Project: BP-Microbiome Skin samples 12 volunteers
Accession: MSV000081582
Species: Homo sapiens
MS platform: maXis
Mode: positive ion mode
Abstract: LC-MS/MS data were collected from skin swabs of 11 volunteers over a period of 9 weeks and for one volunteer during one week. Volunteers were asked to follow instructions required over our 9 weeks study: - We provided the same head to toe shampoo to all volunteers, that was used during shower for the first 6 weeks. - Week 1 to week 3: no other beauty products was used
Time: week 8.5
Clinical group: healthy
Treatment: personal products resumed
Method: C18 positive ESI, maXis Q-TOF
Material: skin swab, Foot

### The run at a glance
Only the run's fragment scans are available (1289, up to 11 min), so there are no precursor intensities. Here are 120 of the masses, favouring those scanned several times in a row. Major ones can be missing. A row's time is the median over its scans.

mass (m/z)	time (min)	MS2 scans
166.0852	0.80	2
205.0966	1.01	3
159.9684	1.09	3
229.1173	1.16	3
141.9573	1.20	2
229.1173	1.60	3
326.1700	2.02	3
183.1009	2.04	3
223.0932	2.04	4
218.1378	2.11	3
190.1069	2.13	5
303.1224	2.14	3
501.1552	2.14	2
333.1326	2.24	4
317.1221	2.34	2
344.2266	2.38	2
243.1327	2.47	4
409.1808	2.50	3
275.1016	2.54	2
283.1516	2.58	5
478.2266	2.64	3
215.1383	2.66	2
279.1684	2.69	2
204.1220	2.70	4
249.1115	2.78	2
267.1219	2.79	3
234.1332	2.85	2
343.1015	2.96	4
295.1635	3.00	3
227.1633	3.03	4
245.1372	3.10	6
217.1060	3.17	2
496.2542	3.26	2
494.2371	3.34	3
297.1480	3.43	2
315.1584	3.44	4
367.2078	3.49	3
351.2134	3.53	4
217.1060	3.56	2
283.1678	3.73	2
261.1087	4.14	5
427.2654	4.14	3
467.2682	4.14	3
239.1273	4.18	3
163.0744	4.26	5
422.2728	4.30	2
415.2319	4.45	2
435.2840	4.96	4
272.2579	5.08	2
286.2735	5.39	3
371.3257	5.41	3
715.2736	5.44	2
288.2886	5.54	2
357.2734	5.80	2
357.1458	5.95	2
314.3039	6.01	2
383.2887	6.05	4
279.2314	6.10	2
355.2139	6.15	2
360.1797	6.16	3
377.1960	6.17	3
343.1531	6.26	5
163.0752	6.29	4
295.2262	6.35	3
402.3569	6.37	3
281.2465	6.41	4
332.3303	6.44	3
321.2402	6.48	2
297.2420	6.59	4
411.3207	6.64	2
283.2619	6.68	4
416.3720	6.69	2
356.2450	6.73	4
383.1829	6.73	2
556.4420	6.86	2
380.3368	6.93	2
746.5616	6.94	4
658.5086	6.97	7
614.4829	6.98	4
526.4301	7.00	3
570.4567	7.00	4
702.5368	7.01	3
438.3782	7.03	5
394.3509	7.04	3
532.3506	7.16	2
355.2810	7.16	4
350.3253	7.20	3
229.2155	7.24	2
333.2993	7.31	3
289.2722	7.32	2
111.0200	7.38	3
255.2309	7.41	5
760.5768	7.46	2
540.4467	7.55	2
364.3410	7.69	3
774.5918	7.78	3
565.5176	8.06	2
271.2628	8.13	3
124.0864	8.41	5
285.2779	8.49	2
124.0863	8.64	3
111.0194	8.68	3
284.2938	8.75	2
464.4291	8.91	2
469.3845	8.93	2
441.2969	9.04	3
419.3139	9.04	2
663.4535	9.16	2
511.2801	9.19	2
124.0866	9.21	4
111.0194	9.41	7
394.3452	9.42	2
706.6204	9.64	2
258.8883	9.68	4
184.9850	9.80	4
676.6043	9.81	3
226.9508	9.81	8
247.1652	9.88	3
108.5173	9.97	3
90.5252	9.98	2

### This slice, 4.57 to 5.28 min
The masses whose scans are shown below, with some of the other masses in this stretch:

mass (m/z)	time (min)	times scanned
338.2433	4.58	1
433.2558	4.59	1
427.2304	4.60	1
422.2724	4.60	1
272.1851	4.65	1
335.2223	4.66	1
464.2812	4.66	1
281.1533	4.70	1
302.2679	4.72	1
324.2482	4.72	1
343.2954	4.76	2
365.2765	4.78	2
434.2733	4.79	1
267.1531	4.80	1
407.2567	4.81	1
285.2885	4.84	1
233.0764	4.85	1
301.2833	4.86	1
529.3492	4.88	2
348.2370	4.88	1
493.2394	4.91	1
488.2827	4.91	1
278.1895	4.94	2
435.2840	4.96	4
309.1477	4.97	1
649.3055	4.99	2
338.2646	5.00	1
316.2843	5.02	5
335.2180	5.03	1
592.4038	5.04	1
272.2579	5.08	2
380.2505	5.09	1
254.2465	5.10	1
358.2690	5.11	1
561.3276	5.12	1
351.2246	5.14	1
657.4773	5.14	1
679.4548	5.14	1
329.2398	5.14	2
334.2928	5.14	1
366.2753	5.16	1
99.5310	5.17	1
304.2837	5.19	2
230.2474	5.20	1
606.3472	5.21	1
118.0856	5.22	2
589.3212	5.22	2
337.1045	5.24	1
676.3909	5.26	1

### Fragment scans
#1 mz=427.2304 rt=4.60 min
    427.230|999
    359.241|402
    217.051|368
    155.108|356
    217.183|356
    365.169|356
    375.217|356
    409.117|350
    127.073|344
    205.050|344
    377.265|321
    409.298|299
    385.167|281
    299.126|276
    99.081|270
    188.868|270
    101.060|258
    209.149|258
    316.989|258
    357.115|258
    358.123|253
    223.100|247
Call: Best ion formula, uncertain: C20H36NaO8+. This ion alone may not settle the call.

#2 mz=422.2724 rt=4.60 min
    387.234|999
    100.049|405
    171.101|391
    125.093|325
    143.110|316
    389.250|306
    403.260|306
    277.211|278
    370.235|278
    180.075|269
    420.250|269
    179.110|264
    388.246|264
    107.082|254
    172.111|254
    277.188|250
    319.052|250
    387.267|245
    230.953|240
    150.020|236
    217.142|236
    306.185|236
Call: Neutral losses: H2O + NH3 to 387.234. Low-mass fragments fit 100.049 C3H6N3O+.

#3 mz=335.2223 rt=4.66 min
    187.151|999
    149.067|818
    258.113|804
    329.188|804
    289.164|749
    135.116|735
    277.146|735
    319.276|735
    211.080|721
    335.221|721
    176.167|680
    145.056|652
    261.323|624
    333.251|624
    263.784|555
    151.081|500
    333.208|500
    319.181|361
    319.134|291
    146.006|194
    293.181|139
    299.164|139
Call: Best ion formula, uncertain: C18H32NaO4+. This ion alone may not settle the call. Much of the strong signal is not assigned to this ion.

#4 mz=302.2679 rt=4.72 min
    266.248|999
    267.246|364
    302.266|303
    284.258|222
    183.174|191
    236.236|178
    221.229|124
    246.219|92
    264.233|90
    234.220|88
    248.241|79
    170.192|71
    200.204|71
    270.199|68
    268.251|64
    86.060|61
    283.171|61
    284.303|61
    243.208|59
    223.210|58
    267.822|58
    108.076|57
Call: A weak lead: SPB 17:1;O3, C17H35NO3, [M+H]+.
Peak formulas, by exact mass:
- 86.060 C4H8NO+
- 170.192 C11H24N+
- 183.174 C12H23O+
- 234.220 C16H28N+
- 236.236 C16H30N+
- 266.248 C17H32NO+
- 284.258 C17H34NO2+
- 302.266 precursor

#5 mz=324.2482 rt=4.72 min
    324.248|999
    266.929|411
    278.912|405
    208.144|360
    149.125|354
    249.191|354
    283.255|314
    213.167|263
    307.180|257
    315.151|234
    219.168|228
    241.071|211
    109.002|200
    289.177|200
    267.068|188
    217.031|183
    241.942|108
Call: Appears at about the same time as scan 4, and the two masses fit one molecule, C17H35NO3, as [M+H]+ there and [M+Na]+ here. That would make the ion C17H35NNaO3+.

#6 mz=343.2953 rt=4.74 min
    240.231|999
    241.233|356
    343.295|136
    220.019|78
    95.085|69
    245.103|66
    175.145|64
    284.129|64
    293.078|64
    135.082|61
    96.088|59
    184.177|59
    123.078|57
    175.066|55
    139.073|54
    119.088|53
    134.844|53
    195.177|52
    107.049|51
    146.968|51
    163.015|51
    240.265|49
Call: Best ion formula, uncertain: C19H39N2O3+.
Peak formulas, by exact mass:
- 95.085 C7H11+
- 107.049 C7H7O+
- 135.082 C9H11O+
- 175.145 C8H19N2O2+
- 240.231 C15H30NO+
- 343.295 precursor

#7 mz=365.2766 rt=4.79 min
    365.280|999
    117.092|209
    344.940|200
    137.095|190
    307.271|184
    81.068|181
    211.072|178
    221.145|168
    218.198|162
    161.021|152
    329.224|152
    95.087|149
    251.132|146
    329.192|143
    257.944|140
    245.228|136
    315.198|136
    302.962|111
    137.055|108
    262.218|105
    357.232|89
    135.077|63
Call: Tentatively Lauramidopropyl betaine, CCCCCCCCCCCC(=O)NCCC[N+](C)(C)CC(=O)[O-] or a related isomer (C19H38N2O3, [M+Na]+).

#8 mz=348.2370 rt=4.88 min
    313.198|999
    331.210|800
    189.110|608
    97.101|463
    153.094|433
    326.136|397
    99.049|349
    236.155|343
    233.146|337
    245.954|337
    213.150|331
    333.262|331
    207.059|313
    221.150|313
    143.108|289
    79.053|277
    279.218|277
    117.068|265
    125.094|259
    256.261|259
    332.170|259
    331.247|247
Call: Neutral losses: NH3 to 331.210, H2O + NH3 to 313.198. Low-mass fragments fit 143.108 C8H15O2+, 97.101 C7H13+.

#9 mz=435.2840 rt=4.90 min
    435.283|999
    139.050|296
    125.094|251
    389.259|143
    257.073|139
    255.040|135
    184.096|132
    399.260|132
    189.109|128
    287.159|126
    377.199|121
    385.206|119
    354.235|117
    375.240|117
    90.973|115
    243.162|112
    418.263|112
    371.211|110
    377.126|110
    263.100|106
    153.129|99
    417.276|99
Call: Neutral losses: H2O to 417.276, 2 H2O to 399.260. Low-mass fragments fit 153.129 C10H17O+.

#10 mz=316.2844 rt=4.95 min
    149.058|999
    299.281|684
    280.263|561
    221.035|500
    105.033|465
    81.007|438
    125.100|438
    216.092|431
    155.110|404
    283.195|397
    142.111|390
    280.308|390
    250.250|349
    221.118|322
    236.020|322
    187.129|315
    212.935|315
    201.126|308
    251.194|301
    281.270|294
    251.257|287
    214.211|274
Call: The ion is C18H38NO3+. Much of the strong signal is not assigned to this ion.

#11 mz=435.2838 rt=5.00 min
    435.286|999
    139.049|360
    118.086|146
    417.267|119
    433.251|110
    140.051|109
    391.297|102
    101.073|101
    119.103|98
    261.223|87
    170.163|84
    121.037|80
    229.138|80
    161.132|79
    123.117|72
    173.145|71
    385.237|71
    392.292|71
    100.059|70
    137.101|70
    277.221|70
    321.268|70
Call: Low-mass fragments fit 123.117 C9H15+, 118.086 C5H12NO2+.

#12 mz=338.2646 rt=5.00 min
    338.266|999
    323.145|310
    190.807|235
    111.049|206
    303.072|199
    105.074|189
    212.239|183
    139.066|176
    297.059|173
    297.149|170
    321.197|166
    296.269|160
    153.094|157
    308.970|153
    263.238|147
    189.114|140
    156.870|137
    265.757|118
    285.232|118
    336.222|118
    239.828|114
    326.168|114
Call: Best ion formula, uncertain: C18H37NNaO3+. This ion alone may not settle the call. Much of the strong signal is not assigned to this ion.

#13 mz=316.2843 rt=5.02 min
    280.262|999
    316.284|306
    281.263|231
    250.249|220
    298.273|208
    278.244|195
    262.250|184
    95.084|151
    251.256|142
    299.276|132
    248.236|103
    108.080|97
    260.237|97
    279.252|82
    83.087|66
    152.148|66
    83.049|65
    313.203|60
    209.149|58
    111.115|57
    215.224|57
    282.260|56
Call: Best ion formula, uncertain: C18H38NO3+.
Peak formulas, by exact mass:
- 83.049 C5H7O+
- 83.087 C6H11+
- 108.080 C7H10N+
- 248.236 C17H30N+
- 280.262 C18H34NO+
- 298.273 C18H36NO2+
- 316.284 precursor
Possible structures for C18H37NO3 [M+H]+ (probability):
- Prosopine, CC(O)CCCCCCCCCCC1CCC(O)C(CO)N1, p=0.11
- other, p=0.89

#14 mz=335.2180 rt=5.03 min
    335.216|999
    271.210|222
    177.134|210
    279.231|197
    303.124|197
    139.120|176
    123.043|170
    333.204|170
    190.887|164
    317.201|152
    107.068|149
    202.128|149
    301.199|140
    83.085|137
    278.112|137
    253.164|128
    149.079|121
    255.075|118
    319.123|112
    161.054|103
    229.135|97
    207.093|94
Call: Best ion formula, uncertain: C18H32NaO4+. This ion alone may not settle the call. Much of the strong signal is not assigned to this ion.

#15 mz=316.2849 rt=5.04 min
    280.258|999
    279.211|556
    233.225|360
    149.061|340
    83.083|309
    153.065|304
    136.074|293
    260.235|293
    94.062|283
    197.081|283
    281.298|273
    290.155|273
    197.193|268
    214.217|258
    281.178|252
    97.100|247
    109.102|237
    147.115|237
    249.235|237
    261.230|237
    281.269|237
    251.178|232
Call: Best ion formula, uncertain: C18H38NO3+. Much of the strong signal is not assigned to this ion.

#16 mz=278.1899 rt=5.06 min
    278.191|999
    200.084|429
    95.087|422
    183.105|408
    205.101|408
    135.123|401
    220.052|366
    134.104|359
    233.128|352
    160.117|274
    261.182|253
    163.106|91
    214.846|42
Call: Best ion formula, uncertain: C20H24N+. A better scan would help confirm this.

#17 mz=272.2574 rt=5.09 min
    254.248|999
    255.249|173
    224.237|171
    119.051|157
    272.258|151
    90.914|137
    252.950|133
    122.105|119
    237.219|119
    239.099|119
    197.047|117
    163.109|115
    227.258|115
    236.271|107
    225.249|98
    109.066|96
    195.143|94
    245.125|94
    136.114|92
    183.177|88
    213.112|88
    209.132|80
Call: C16H34NO2+; most likely C16H33NO2 as [M+H]+. No structure assigned.

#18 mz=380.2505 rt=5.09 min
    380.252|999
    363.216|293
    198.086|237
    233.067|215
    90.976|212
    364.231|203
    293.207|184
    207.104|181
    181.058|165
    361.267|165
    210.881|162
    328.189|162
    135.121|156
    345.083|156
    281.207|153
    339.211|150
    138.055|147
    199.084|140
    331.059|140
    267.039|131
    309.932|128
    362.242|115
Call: Best ion formula, uncertain: C18H35N3NaO4+. This ion alone may not settle the call.

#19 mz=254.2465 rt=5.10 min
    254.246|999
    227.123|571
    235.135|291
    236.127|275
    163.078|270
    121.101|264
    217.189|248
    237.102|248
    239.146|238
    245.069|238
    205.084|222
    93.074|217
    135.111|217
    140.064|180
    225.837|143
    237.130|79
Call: Best ion formula, uncertain: C16H32NO+. This ion alone may not settle the call. Much of the strong signal is not assigned to this ion.

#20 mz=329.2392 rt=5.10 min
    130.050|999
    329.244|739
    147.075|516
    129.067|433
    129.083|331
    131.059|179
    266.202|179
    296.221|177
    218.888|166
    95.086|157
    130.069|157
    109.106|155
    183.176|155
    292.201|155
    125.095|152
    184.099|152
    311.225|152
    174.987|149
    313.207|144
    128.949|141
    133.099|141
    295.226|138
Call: Low-mass fragments fit 95.086 C7H11+.

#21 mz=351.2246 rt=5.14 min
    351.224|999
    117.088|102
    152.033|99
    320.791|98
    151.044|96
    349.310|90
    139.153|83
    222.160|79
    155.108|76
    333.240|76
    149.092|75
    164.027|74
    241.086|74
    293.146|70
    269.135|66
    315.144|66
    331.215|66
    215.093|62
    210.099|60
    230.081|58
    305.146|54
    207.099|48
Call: The ion is C17H32N2NaO4+. This ion alone may not settle the call.

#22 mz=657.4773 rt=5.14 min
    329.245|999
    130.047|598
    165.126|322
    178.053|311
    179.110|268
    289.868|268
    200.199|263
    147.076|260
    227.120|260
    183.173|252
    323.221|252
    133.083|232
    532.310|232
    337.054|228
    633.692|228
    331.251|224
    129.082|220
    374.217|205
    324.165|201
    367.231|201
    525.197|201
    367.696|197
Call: Best ion formula, uncertain: C34H65N4O8+. This ion alone may not settle the call.
Peak formulas, by exact mass:
- 147.076 C5H11N2O3+
- 183.173 C12H23O+
- 324.165 C13H26NO8+
- 374.217 C18H32NO7+

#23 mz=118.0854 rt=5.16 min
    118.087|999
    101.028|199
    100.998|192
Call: Best ion formula, uncertain: C5H12NO2+. A better scan would help confirm this.

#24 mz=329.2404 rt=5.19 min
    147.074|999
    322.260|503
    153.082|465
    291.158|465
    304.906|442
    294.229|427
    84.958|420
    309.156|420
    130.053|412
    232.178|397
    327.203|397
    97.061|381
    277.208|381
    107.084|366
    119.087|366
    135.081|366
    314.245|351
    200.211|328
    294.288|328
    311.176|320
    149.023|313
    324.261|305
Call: Best ion formula, uncertain: C17H33N2O4+. A better scan would help confirm this. Much of the strong signal is not assigned to this ion.

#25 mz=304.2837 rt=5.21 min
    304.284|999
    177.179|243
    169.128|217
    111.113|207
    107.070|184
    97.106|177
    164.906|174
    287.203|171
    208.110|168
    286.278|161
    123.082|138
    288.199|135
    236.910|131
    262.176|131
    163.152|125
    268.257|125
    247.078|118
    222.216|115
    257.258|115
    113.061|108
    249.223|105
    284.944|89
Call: Best ion formula, uncertain: C17H38NO3+. A better scan would help confirm this. Much of the strong signal is not assigned to this ion.

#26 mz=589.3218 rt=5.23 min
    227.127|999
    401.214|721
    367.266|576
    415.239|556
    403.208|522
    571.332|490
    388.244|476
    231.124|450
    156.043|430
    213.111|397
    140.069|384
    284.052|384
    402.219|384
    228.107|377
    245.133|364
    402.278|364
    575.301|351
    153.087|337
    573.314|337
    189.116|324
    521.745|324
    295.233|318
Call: Best ion formula, uncertain: C29H49O12+. This ion alone may not settle the call.

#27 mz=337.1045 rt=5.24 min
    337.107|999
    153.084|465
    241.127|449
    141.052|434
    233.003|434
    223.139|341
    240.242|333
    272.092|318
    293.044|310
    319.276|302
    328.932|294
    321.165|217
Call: Best ion formula, uncertain: C18H18NaO5+. This ion alone may not settle the call. Much of the strong signal is not assigned to this ion.

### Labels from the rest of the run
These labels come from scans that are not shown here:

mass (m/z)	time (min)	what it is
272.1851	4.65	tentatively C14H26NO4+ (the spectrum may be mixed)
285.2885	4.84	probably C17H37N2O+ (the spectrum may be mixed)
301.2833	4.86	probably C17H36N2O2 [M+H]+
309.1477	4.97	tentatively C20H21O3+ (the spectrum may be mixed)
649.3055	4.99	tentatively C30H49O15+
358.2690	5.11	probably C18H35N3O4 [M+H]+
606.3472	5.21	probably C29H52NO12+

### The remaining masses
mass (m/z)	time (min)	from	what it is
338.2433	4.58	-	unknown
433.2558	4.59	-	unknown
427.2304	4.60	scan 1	tentatively C20H36NaO8+
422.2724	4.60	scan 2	unknown
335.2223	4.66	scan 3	tentatively C18H32NaO4+ (the spectrum may be mixed)
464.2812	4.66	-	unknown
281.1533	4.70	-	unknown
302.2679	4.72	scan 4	tentatively SPB 17:1;O3, C17H35NO3 [M+H]+
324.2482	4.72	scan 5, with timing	probably [M+Na]+ of the molecule that gives 302.2679 (tentatively SPB 17:1;O3)
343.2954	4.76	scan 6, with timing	probably [M+H]+ of the molecule that gives 365.2765 (tentatively Lauramidopropyl betaine or an isomer), usually a lab contaminant
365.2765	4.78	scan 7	tentatively Lauramidopropyl betaine or an isomer, C19H38N2O3 [M+Na]+, usually a lab contaminant
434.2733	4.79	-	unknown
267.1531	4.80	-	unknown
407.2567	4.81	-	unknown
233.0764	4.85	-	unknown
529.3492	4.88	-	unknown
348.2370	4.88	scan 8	unknown
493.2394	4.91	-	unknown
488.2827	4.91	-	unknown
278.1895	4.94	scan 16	tentatively C20H24N+
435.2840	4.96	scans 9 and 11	unknown
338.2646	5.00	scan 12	tentatively C18H37NNaO3+ (the spectrum may be mixed)
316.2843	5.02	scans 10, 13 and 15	probably C18H38NO3+ (the spectrum may be mixed)
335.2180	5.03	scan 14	tentatively C18H32NaO4+ (the spectrum may be mixed)
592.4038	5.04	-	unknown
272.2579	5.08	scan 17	probably C16H33NO2 [M+H]+
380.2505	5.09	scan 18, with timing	probably [M+Na]+ of the molecule that gives 358.2690 (C18H35N3O4)
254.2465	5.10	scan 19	tentatively C16H32NO+ (the spectrum may be mixed)
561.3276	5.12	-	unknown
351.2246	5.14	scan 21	probably C17H32N2NaO4+
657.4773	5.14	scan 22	tentatively C34H65N4O8+
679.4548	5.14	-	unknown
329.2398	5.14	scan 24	tentatively C17H33N2O4+ (the spectrum may be mixed)
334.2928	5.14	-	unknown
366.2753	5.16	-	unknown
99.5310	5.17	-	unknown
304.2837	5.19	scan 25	tentatively C17H38NO3+ (the spectrum may be mixed)
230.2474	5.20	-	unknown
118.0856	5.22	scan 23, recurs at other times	tentatively C5H12NO2+ (perhaps background, or a peak's tail)
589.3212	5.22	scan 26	tentatively C29H49O12+
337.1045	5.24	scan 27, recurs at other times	tentatively C18H18NaO5+ (the spectrum may be mixed) (perhaps background, or a peak's tail)
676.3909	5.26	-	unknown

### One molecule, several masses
- At 4.72 min, 2 masses probably come from one molecule, tentatively SPB 17:1;O3 (C17H35NO3): 302.2679 [M+H]+ and 324.2482 [M+Na]+.
- At 4.78 min, 2 masses probably come from one molecule, tentatively Lauramidopropyl betaine or an isomer (C19H38N2O3), usually a lab contaminant: 365.2765 [M+Na]+ and 343.2954 [M+H]+.
- At 5.11 min, 2 masses probably come from one molecule, C18H35N3O4: 358.2690 [M+H]+ and 380.2505 [M+Na]+.